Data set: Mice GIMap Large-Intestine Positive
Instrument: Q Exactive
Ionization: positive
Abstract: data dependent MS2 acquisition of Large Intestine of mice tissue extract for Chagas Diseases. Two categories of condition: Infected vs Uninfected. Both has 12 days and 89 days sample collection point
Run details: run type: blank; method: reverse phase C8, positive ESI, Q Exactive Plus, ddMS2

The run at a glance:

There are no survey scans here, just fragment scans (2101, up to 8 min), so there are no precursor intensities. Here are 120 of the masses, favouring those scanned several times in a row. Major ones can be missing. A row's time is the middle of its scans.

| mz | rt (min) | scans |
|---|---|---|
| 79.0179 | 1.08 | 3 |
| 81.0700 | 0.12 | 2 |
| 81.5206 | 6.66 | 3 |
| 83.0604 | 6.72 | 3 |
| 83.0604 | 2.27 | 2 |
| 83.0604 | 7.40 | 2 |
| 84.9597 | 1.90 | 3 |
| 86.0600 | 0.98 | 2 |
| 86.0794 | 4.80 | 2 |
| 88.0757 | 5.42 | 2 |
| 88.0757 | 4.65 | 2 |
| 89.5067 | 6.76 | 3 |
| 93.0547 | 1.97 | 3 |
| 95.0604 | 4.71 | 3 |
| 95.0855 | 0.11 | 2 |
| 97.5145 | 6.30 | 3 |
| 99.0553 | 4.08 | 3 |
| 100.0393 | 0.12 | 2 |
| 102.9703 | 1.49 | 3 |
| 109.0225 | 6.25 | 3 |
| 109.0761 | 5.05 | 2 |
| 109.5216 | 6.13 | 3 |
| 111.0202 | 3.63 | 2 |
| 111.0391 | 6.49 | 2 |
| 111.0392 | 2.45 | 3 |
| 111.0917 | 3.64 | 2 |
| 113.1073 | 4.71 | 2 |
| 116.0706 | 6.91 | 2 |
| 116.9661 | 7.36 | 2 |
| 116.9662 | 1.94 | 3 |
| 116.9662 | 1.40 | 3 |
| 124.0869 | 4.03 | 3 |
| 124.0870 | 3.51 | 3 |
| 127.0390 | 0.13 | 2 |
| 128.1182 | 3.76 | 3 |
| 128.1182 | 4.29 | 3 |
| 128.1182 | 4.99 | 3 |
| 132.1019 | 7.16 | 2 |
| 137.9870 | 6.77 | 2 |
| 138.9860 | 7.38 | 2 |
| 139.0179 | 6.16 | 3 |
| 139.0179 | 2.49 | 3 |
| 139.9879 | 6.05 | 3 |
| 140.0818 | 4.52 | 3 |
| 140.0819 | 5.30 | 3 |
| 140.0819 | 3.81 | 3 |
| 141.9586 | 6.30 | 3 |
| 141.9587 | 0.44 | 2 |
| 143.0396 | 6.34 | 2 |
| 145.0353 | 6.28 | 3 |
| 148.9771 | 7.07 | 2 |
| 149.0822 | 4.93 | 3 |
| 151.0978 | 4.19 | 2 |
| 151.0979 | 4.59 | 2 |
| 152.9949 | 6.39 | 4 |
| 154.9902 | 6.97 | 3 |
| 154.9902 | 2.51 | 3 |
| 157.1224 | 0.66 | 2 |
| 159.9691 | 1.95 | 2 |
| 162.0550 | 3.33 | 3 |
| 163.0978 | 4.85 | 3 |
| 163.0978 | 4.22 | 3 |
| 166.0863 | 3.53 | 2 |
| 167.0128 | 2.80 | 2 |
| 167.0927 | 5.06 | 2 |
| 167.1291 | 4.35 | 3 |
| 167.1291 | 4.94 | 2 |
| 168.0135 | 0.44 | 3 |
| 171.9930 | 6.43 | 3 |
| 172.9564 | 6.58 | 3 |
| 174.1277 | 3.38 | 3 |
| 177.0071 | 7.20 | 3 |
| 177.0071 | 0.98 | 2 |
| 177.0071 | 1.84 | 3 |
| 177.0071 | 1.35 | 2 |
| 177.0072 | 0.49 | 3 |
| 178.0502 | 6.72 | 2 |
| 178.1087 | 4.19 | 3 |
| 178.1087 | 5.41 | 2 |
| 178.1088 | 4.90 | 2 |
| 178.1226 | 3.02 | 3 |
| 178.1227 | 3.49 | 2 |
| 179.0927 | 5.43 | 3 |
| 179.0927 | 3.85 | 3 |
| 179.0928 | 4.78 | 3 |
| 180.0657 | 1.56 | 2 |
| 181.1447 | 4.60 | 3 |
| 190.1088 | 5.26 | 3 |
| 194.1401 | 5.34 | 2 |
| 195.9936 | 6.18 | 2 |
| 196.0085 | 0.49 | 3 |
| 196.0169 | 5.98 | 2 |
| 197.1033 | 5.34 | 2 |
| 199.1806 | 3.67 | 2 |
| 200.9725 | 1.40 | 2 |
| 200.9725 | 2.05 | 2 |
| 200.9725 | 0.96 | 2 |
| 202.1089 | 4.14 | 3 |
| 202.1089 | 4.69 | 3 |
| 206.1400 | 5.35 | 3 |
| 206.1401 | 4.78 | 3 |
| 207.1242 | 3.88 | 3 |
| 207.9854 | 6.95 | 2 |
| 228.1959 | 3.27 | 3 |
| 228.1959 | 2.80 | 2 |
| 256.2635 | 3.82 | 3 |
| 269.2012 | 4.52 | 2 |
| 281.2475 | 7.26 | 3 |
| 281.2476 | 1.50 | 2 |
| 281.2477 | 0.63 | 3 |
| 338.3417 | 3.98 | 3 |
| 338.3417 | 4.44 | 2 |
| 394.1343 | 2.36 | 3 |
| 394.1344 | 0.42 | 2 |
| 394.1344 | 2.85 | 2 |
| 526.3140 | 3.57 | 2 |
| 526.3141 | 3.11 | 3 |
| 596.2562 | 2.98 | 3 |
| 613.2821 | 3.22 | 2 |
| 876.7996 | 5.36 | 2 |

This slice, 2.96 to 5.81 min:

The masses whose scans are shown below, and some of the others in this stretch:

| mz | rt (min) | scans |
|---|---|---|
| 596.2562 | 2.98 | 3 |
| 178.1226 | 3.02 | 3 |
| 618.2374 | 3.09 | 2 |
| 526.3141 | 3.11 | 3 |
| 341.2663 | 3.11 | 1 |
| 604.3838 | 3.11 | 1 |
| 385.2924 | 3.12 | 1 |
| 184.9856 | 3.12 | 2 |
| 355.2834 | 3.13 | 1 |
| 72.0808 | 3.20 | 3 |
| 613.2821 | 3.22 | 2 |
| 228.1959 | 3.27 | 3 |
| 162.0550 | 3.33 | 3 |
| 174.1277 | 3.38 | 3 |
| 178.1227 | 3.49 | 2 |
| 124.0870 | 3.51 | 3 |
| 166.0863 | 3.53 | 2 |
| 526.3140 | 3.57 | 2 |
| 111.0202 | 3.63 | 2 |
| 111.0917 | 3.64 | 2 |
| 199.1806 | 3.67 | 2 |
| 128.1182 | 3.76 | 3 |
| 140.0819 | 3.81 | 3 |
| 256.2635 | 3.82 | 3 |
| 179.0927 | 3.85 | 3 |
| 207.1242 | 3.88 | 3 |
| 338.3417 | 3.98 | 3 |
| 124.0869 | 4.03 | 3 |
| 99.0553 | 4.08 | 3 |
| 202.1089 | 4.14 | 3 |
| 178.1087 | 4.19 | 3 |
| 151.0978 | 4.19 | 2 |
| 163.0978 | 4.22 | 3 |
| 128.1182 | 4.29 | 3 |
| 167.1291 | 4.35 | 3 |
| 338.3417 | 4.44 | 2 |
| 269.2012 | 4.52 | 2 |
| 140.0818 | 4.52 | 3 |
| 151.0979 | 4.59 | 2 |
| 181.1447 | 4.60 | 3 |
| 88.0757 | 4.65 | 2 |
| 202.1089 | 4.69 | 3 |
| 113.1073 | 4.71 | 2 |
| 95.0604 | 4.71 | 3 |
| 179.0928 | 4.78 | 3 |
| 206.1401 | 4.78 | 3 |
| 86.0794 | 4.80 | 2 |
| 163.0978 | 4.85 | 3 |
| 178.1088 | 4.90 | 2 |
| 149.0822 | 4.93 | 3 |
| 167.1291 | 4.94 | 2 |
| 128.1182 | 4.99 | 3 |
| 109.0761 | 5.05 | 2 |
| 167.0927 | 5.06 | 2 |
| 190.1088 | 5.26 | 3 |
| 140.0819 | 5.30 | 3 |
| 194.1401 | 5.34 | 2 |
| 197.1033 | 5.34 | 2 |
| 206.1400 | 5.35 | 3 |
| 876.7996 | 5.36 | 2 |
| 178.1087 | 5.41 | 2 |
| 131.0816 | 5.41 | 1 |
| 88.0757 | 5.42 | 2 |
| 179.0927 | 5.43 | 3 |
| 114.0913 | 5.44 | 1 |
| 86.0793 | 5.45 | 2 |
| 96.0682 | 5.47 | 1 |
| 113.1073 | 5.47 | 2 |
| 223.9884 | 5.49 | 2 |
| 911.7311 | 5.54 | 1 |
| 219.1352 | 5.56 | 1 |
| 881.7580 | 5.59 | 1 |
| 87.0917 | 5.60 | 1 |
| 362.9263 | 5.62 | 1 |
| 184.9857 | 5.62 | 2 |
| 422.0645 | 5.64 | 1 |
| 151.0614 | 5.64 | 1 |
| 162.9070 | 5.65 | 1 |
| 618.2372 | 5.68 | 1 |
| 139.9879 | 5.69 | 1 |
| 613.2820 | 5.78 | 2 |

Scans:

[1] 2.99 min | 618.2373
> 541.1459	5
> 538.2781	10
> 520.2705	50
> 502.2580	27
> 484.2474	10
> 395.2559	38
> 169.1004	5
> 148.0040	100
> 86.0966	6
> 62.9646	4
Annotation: Tentatively 3-Sulfocholyltaurine, CC(CCC(=O)NCCS(=O)(=O)O)C1CCC2C3C(O)CC4CC(OS(=O)(=O)O)CCC4(C)C3CC(O)C12C or a related isomer (C26H45NO10S2, [M+Na]+).
Chance of each structure for C26H45NO10S2 [M+Na]+:
  0.07 3-Sulfocholyltaurine, CC(CCC(=O)NCCS(=O)(=O)O)C1CCC2C3C(O)CC4CC(OS(=O)(=O)O)CCC4(C)C3CC(O)C12C
  0.07 CC(CCC(=O)NCCS(=O)(=O)O)C1CCC2C3C(OS(=O)(=O)O)CC4CC(O)CCC4(C)C3CC(O)C12C
  0.07 CC(CCC(=O)NCCS(=O)(=O)O)C1CCC2C3C(OS(=O)(=O)O)C(O)C4CC(O)CCC4(C)C3CCC12C
  0.79 something else
Peak formulas, by exact mass:
  m/z 86.0966 C5H12N+
  m/z 148.0040 C2H7NNaO3S+
  m/z 169.1004 C13H13+
  m/z 520.2705 C26H43NNaO6S+ (H2O4S lost)

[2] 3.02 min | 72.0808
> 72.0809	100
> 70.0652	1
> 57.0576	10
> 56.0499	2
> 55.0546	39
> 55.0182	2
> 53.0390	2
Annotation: Composition C4H10N+; not identified further.
Peak formulas, by exact mass:
  m/z 55.0546 C4H7+ (NH3 lost)
  m/z 56.0499 C3H6N+ (CH4 lost)
  m/z 72.0809 C4H10N+ precursor

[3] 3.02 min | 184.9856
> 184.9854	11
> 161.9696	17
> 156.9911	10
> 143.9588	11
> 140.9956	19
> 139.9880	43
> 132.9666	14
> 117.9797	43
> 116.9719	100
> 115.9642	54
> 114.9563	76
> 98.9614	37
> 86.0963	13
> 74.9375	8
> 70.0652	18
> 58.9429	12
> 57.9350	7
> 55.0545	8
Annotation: Reads as inorganic or metal-containing ion.

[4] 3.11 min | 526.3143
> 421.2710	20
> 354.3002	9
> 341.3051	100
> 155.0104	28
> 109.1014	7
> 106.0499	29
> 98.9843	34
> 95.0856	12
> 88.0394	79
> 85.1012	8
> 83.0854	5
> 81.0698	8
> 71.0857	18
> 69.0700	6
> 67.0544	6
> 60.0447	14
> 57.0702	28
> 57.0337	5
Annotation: A weak lead: LPS 18:0, C24H48NO9P, [M+H]+.
Peak formulas, by exact mass:
  m/z 57.0337 C3H5O+
  m/z 57.0702 C4H9+
  m/z 60.0447 C2H6NO+
  m/z 67.0544 C5H7+
  m/z 69.0700 C5H9+
  m/z 71.0857 C5H11+
  m/z 81.0698 C6H9+
  m/z 83.0854 C6H11+
  m/z 85.1012 C6H13+
  m/z 88.0394 C3H6NO2+
  m/z 95.0856 C7H11+
  m/z 98.9843 H4O4P+
  m/z 106.0499 C3H8NO3+
  m/z 109.1014 C8H13+
  m/z 155.0104 C3H8O5P+
  m/z 341.3051 C21H41O3+
  m/z 354.3002 C21H40NO3+
  m/z 421.2710 C21H42O6P+

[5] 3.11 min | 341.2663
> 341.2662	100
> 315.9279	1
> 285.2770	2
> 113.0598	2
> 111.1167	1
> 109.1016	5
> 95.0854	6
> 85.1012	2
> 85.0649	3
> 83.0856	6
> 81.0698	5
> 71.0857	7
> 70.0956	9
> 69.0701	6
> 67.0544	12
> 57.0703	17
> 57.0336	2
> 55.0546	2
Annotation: Fragments with one fitting formula: 113.0598 C6H9O2+, 111.1167 C8H15+, 109.1016 C8H13+, 95.0854 C7H11+, 85.1012 C6H13+, 85.0649 C5H9O+, 83.0856 C6H11+, 81.0698 C6H9+, 71.0857 C5H11+, 69.0701 C5H9+, 67.0544 C5H7+, 57.0703 C4H9+, 57.0336 C3H5O+, 55.0546 C4H7+. No formula scored well. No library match.

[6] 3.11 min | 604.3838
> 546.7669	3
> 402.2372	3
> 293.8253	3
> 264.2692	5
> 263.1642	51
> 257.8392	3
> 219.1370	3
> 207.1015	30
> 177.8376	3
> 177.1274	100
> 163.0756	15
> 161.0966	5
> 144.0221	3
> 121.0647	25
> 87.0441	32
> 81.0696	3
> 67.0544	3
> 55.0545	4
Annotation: [M+NH4]+ of C34H50O8, probably Cc1cc(CCC(=O)OCCOCCOCCOC(=O)CCc2cc(C)c(O)c(C(C)(C)C)c2)cc(C(C)(C)C)c1O. Class: Benzene and substituted derivatives.
Chance of each structure for C34H50O8 [M+NH4]+:
  0.83 Cc1cc(CCC(=O)OCCOCCOCCOC(=O)CCc2cc(C)c(O)c(C(C)(C)C)c2)cc(C(C)(C)C)c1O
  0.17 something else
Peak formulas, by exact mass:
  m/z 55.0545 C4H7+
  m/z 87.0441 C4H7O2+
  m/z 121.0647 C8H9O+
  m/z 161.0966 C11H13O+
  m/z 163.0756 C10H11O2+
  m/z 177.1274 C12H17O+ (*Cc1cc(C)c(O)c(C(C)(C)C)c1)
  m/z 207.1015 C12H15O3+
  m/z 263.1642 C16H23O3+ (*CCOC(=O)CCc1cc(C)c(O)c(C(C)(C)C)c1)
  m/z 264.2692 C18H34N+

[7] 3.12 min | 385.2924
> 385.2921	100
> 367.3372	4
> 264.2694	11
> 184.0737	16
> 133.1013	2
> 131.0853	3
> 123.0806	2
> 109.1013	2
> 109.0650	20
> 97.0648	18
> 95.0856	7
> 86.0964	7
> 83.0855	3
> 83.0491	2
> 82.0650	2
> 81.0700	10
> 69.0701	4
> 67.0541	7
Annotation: Fragments with one fitting formula: 133.1013 C10H13+, 131.0853 C10H11+, 123.0806 C8H11O+, 109.1013 C8H13+, 109.0650 C7H9O+, 97.0648 C6H9O+, 95.0856 C7H11+, 86.0964 C5H12N+, 83.0855 C6H11+, 83.0491 C5H7O+, 82.0650 C5H8N+, 81.0700 C6H9+, 69.0701 C5H9+, 67.0541 C5H7+. No formula scored well. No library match.

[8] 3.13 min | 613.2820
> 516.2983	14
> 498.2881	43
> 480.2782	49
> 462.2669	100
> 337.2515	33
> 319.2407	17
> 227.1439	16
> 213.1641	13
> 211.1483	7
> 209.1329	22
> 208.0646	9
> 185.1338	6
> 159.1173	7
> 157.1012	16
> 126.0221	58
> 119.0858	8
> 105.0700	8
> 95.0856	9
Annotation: Composition C26H49N2O10S2+; not identified further.

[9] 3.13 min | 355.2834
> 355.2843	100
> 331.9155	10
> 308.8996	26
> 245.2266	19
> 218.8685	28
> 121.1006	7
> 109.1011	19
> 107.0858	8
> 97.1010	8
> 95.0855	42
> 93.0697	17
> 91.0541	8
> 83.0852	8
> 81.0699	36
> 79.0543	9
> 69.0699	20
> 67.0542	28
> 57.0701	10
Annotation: Best ion formula, uncertain: C21H39O4+.
Peak formulas, by exact mass:
  m/z 57.0701 C4H9+
  m/z 67.0542 C5H7+
  m/z 69.0699 C5H9+
  m/z 79.0543 C6H7+
  m/z 81.0699 C6H9+
  m/z 83.0852 C6H11+
  m/z 91.0541 C7H7+
  m/z 93.0697 C7H9+
  m/z 95.0855 C7H11+
  m/z 97.1010 C7H13+
  m/z 107.0858 C8H11+
  m/z 109.1011 C8H13+
  m/z 121.1006 C9H13+
  m/z 245.2266 C18H29+
  m/z 355.2843 C21H39O4+ precursor

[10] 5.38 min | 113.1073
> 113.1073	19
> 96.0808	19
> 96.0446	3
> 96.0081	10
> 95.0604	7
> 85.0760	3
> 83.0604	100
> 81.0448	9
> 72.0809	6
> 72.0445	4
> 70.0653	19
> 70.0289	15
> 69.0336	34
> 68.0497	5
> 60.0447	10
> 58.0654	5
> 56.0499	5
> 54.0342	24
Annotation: Ion C6H13N2+, likely [M+H]+ of C6H12N2; structure open.
Peak formulas, by exact mass:
  m/z 54.0342 C3H4N+ (C3H9N lost)
  m/z 56.0499 C3H6N+ (C3H7N lost)
  m/z 58.0654 C3H8N+ (C3H5N lost)
  m/z 68.0497 C4H6N+ (C2H7N lost)
  m/z 70.0653 C4H8N+ (C2H5N lost)
  m/z 72.0809 C4H10N+ (C2H3N lost)
  m/z 83.0604 C4H7N2+ (C2H6 lost)
  m/z 96.0808 C6H10N+ (NH3 lost)
  m/z 113.1073 C6H13N2+ precursor

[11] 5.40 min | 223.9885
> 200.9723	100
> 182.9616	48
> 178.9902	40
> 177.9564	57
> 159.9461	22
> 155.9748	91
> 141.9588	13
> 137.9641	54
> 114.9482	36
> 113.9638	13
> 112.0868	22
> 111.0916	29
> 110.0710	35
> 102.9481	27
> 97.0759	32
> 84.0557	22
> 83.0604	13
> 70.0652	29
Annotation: Reads as inorganic or metal-containing ion. This scan alone may not settle the call.

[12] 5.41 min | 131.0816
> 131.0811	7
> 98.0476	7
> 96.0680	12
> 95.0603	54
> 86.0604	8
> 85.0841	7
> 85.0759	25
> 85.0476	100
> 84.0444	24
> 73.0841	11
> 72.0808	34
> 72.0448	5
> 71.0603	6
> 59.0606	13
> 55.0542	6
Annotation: Ion C5H11N2O2+, likely [M+H]+ of C5H10N2O2; structure open.
Peak formulas, by exact mass:
  m/z 55.0542 C4H7+ (CH4N2O2 lost)
  m/z 59.0606 C2H7N2+ (C3H4O2 lost)
  m/z 71.0603 C3H7N2+ (C2H4O2 lost)
  m/z 72.0448 C3H6NO+ (C2H5NO lost)
  m/z 72.0808 C4H10N+ (CHNO2 lost)
  m/z 84.0444 C4H6NO+ (CH5NO lost)
  m/z 85.0759 C4H9N2+ (CH2O2 lost)
  m/z 86.0604 C4H8NO+ (CH3NO lost)
  m/z 95.0603 C5H7N2+ (2 H2O lost)
  m/z 131.0811 C5H11N2O2+ precursor

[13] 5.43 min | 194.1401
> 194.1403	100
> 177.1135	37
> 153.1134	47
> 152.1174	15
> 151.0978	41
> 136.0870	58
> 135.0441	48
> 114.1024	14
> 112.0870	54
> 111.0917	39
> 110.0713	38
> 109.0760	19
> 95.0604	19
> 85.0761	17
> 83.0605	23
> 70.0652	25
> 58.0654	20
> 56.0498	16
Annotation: Best ion formula, uncertain: C9H16N5+.
Peak formulas, by exact mass:
  m/z 56.0498 C3H6N+
  m/z 58.0654 C3H8N+
  m/z 70.0652 C4H8N+
  m/z 83.0605 C4H7N2+
  m/z 85.0761 C4H9N2+
  m/z 95.0604 C5H7N2+ (C4H9N3 lost)
  m/z 109.0760 C6H9N2+ (C3H7N3 lost)
  m/z 110.0713 C5H8N3+ (C4H8N2 lost)
  m/z 111.0917 C6H11N2+ (C3H5N3 lost)
  m/z 112.0870 C5H10N3+ (C4H6N2 lost)
  m/z 114.1024 C5H12N3+ (C4H4N2 lost)
  m/z 136.0870 C7H10N3+ (C2H6N2 lost)
  m/z 151.0978 C7H11N4+ (C2H5N lost)
  m/z 152.1174 C8H14N3+ (CH2N2 lost)
  m/z 153.1134 C7H13N4+ (C2H3N lost)
  m/z 194.1403 C9H16N5+ precursor

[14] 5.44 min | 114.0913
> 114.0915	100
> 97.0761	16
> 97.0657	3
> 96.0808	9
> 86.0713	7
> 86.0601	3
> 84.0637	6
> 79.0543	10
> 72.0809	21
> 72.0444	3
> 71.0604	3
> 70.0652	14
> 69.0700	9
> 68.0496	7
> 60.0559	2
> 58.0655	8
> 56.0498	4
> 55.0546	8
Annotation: Tentatively Caprolactam, OC1=NCCCCC1 (C6H11NO, [M+H]+).
Chance of each structure for C6H11NO [M+H]+:
  0.69 Caprolactam, OC1=NCCCCC1
  0.05 3-iminohexan-2-one, CCCC(=N)C(C)=O
  0.26 something else
Peak formulas, by exact mass:
  m/z 55.0546 C4H7+ (C2H5NO lost)
  m/z 56.0498 C3H6N+ (C3H6O lost)
  m/z 58.0655 C3H8N+ (C3H4O lost)
  m/z 68.0496 C4H6N+ (C2H6O lost)
  m/z 69.0700 C5H9+ (CH3NO lost)
  m/z 70.0652 C4H8N+ (C2H4O lost)
  m/z 72.0444 C3H6NO+ (C3H6 lost)
  m/z 72.0809 C4H10N+ (C2H2O lost)
  m/z 79.0543 C6H7+ (H2O + NH3 lost)
  m/z 86.0601 C4H8NO+ (C2H4 lost)
  m/z 96.0808 C6H10N+ (H2O lost)
  m/z 97.0657 C6H9O+ (NH3 lost)
  m/z 114.0915 C6H12NO+ precursor

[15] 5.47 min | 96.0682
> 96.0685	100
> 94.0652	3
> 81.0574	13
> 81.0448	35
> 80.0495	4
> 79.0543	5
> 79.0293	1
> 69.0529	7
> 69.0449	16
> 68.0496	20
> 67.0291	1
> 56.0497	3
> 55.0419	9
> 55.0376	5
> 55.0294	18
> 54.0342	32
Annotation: Fragments with one fitting formula: 81.0448 C4H5N2+, 80.0495 C5H6N+, 69.0449 C3H5N2+, 68.0496 C4H6N+, 56.0497 C3H6N+, 55.0294 C2H3N2+, 54.0342 C3H4N+. No formula scored well. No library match.

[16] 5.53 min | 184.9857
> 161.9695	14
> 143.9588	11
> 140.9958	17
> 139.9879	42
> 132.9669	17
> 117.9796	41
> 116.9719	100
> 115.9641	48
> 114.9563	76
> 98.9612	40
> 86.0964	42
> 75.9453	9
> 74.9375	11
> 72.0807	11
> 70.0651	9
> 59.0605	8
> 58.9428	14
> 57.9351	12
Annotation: Reads as inorganic or metal-containing ion.

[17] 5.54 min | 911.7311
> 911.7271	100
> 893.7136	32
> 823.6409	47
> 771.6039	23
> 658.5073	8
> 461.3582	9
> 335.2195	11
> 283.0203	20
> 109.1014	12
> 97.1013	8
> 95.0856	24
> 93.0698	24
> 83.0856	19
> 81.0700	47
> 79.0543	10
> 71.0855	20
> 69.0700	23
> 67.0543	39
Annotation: Best ion formula, uncertain: C55H100NaO8+.
Peak formulas, by exact mass:
  m/z 67.0543 C5H7+
  m/z 69.0700 C5H9+
  m/z 71.0855 C5H11+
  m/z 79.0543 C6H7+
  m/z 81.0700 C6H9+
  m/z 83.0856 C6H11+
  m/z 93.0698 C7H9+
  m/z 95.0856 C7H11+
  m/z 97.1013 C7H13+
  m/z 109.1014 C8H13+
  m/z 335.2195 C18H32NaO4+
  m/z 823.6409 C50H88NaO7+ (C5H12O lost)
  m/z 911.7271 C55H100NaO8+ precursor

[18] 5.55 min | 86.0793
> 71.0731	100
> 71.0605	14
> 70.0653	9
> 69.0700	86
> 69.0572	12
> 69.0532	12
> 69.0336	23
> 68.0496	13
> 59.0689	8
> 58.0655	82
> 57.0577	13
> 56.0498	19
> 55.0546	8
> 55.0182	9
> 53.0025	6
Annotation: Best ion formula, uncertain: C4H9N2+. What was isolated is the M+1 isotope of that ion.

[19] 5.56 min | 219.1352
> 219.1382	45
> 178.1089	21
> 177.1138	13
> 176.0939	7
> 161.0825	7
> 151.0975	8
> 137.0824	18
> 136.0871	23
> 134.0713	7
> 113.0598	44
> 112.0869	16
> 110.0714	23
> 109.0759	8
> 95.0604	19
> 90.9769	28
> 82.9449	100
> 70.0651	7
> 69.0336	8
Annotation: Best ion formula, uncertain: C10H15N6+. This scan alone may not settle the call.

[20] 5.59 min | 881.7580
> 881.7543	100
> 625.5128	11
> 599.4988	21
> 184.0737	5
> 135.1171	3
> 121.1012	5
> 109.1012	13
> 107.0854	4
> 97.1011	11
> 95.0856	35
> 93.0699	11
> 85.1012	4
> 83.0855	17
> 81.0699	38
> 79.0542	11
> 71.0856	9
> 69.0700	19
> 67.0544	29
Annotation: Ion C55H102NaO6+, likely [M+Na]+ of C55H102O6; structure open. This scan alone may not settle the call.
Peak formulas, by exact mass:
  m/z 67.0544 C5H7+
  m/z 69.0700 C5H9+
  m/z 71.0856 C5H11+
  m/z 79.0542 C6H7+
  m/z 81.0699 C6H9+
  m/z 83.0855 C6H11+
  m/z 85.1012 C6H13+
  m/z 93.0699 C7H9+
  m/z 95.0856 C7H11+
  m/z 97.1011 C7H13+
  m/z 107.0854 C8H11+
  m/z 109.1012 C8H13+
  m/z 121.1012 C9H13+
  m/z 135.1171 C10H15+
  m/z 881.7543 C55H102NaO6+ precursor

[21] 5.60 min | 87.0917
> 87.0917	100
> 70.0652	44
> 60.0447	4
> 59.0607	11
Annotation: Tentatively Piperazine, C1CNCCN1 (C4H10N2, [M+H]+).
Chance of each structure for C4H10N2 [M+H]+:
  0.56 Piperazine, C1CNCCN1
  0.04 pyrrolidin-3-amine, NC1CCNC1
  0.40 something else
Peak formulas, by exact mass:
  m/z 59.0607 C2H7N2+ (C2H4 lost)
  m/z 70.0652 C4H8N+ (NH3 lost)
  m/z 87.0917 C4H11N2+ precursor

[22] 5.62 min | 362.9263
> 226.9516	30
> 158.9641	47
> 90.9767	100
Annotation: Reads as salt cluster ion.

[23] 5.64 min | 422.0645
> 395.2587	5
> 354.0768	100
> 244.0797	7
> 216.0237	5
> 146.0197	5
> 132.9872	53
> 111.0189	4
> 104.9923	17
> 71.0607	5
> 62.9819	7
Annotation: Formula candidates: C13H22NNaO9PS+, score 0.11. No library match.

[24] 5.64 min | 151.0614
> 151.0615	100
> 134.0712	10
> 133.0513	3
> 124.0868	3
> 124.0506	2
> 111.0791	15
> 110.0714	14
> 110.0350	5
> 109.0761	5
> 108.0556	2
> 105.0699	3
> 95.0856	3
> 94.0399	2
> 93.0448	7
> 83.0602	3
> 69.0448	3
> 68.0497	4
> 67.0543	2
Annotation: Best ion formula, uncertain: C6H7N4O+.

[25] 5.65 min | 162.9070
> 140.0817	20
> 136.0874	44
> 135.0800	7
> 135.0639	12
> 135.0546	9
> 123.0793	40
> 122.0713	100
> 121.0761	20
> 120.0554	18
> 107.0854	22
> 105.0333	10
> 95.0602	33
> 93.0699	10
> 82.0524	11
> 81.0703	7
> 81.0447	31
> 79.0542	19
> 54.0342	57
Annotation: No formula scored well. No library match.

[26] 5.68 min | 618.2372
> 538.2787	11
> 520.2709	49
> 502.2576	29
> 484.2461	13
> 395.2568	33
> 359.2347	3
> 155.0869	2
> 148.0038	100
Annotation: Tentatively 3-Sulfocholyltaurine, CC(CCC(=O)NCCS(=O)(=O)O)C1CCC2C3C(O)CC4CC(OS(=O)(=O)O)CCC4(C)C3CC(O)C12C or a related isomer (C26H45NO10S2, [M+Na]+).
Chance of each structure for C26H45NO10S2 [M+Na]+:
  0.11 3-Sulfocholyltaurine, CC(CCC(=O)NCCS(=O)(=O)O)C1CCC2C3C(O)CC4CC(OS(=O)(=O)O)CCC4(C)C3CC(O)C12C
  0.09 CC(CCC(=O)NCCS(=O)(=O)O)C1CCC2C3C(OS(=O)(=O)O)CC4CC(O)CCC4(C)C3CC(O)C12C
  0.07 CC(CCC(=O)NCCS(=O)(=O)O)C1CCC2C3C(OS(=O)(=O)O)C(O)C4CC(O)CCC4(C)C3CCC12C
  0.73 something else
Peak formulas, by exact mass:
  m/z 520.2709 C26H43NNaO6S+ (H2O4S lost)

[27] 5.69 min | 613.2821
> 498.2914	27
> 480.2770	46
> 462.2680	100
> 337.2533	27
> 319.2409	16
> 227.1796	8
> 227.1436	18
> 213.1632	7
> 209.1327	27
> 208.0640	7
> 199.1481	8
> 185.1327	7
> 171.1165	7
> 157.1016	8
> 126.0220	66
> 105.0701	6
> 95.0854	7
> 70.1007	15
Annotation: Composition C26H49N2O10S2+; not identified further.
Peak formulas, by exact mass:
  m/z 95.0854 C7H11+
  m/z 105.0701 C8H9+
  m/z 126.0220 C2H8NO3S+
  m/z 157.1016 C12H13+
  m/z 171.1165 C13H15+
  m/z 185.1327 C14H17+
  m/z 199.1481 C15H19+
  m/z 208.0640 C7H14NO4S+
  m/z 213.1632 C16H21+
  m/z 227.1436 C16H19O+
  m/z 227.1796 C17H23+
  m/z 319.2409 C16H35N2O2S+
  m/z 337.2533 C24H33O+
  m/z 498.2914 C23H48NO6S2+

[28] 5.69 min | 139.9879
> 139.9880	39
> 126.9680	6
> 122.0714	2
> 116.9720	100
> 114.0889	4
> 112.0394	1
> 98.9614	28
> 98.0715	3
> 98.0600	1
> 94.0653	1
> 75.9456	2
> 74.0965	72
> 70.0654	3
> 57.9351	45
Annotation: Reads as inorganic or metal-containing ion. This scan alone may not settle the call.

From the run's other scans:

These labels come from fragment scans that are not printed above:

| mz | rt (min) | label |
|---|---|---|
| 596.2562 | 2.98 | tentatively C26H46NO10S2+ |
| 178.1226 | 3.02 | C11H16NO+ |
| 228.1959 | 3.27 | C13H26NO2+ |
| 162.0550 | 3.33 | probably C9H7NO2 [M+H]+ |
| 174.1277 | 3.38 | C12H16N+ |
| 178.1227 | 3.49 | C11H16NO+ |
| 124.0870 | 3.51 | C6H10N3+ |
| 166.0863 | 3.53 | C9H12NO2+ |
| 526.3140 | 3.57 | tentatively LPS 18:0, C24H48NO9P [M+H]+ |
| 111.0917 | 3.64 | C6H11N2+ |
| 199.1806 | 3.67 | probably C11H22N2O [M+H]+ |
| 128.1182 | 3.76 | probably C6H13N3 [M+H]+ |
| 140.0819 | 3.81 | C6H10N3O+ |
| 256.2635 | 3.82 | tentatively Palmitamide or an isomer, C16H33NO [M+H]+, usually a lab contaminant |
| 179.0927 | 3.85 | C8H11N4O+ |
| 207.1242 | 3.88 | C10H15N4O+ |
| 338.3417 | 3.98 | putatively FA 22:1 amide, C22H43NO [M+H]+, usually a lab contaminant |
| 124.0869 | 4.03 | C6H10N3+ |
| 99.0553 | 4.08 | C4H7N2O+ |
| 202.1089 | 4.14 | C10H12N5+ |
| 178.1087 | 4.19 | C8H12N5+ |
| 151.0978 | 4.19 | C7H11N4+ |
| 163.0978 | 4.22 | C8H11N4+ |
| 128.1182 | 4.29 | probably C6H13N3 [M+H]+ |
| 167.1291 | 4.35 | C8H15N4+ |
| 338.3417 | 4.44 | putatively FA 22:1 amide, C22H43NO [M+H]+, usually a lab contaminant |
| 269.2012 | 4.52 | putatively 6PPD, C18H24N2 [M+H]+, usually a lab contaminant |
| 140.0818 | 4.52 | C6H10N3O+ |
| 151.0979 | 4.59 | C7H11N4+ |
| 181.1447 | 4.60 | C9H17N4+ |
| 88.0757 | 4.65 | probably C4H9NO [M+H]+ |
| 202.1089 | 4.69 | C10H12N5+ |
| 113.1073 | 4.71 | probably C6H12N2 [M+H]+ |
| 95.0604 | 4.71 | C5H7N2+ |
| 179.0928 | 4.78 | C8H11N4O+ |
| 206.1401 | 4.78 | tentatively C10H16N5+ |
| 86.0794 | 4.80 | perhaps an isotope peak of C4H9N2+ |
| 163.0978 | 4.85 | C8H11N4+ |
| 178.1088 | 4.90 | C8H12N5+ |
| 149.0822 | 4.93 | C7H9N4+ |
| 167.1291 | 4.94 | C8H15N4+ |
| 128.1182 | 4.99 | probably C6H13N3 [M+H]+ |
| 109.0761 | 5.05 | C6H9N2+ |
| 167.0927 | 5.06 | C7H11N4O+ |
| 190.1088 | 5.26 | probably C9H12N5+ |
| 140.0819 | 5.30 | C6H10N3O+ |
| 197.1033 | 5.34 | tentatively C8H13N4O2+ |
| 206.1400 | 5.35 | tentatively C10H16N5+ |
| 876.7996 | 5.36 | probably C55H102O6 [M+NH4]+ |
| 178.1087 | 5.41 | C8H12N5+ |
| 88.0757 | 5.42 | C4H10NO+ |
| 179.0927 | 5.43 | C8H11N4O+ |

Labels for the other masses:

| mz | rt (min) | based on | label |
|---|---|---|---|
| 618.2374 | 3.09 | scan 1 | tentatively 3-Sulfocholyltaurine or an isomer, C26H45NO10S2 [M+Na]+ |
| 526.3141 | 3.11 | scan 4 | tentatively LPS 18:0, C24H48NO9P [M+H]+ |
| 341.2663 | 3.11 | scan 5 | unlabelled |
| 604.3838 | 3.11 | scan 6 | likely Cc1cc(CCC(=O)OCCOCCOCCOC(=O)CCc2cc(C)c(O)c(C(C)(C)C)c2)cc(C(C)(C)C)c1O, C34H50O8 [M+NH4]+, usually a lab contaminant |
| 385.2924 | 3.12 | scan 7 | unlabelled |
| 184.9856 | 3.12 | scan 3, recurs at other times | probably an inorganic or metal-containing ion (perhaps background, or a peak's tail) |
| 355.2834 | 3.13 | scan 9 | tentatively C21H39O4+ |
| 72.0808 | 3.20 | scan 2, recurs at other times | C4H10N+ (perhaps background, or a peak's tail) |
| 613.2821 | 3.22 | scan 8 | probably C26H49N2O10S2+ |
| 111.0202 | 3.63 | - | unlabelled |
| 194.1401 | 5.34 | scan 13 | tentatively C9H16N5+ |
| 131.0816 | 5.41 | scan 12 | probably C5H10N2O2 [M+H]+ |
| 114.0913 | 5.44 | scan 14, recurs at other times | tentatively Caprolactam, C6H11NO [M+H]+, usually a lab contaminant (perhaps background, or a peak's tail) |
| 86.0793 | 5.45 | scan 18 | perhaps an isotope peak of C4H9N2+ |
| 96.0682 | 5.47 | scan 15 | unlabelled |
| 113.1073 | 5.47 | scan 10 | probably C6H12N2 [M+H]+ |
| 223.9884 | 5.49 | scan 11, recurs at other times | probably an inorganic or metal-containing ion (perhaps background, or a peak's tail) |
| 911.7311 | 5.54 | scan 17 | tentatively C55H100NaO8+ |
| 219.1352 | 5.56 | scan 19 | tentatively C10H15N6+ |
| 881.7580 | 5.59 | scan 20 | probably C55H102O6 [M+Na]+ |
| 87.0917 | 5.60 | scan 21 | tentatively Piperazine, C4H10N2 [M+H]+ |
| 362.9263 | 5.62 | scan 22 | probably a salt cluster ion |
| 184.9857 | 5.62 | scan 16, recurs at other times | probably an inorganic or metal-containing ion (perhaps background, or a peak's tail) |
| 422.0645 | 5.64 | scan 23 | unlabelled |
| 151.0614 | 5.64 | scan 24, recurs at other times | tentatively C6H7N4O+ (perhaps background, or a peak's tail) |
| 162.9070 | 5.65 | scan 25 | unlabelled |
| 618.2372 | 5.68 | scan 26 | tentatively 3-Sulfocholyltaurine or an isomer, C26H45NO10S2 [M+Na]+ |
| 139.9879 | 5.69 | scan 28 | probably an inorganic or metal-containing ion |
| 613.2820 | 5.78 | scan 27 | C26H49N2O10S2+ |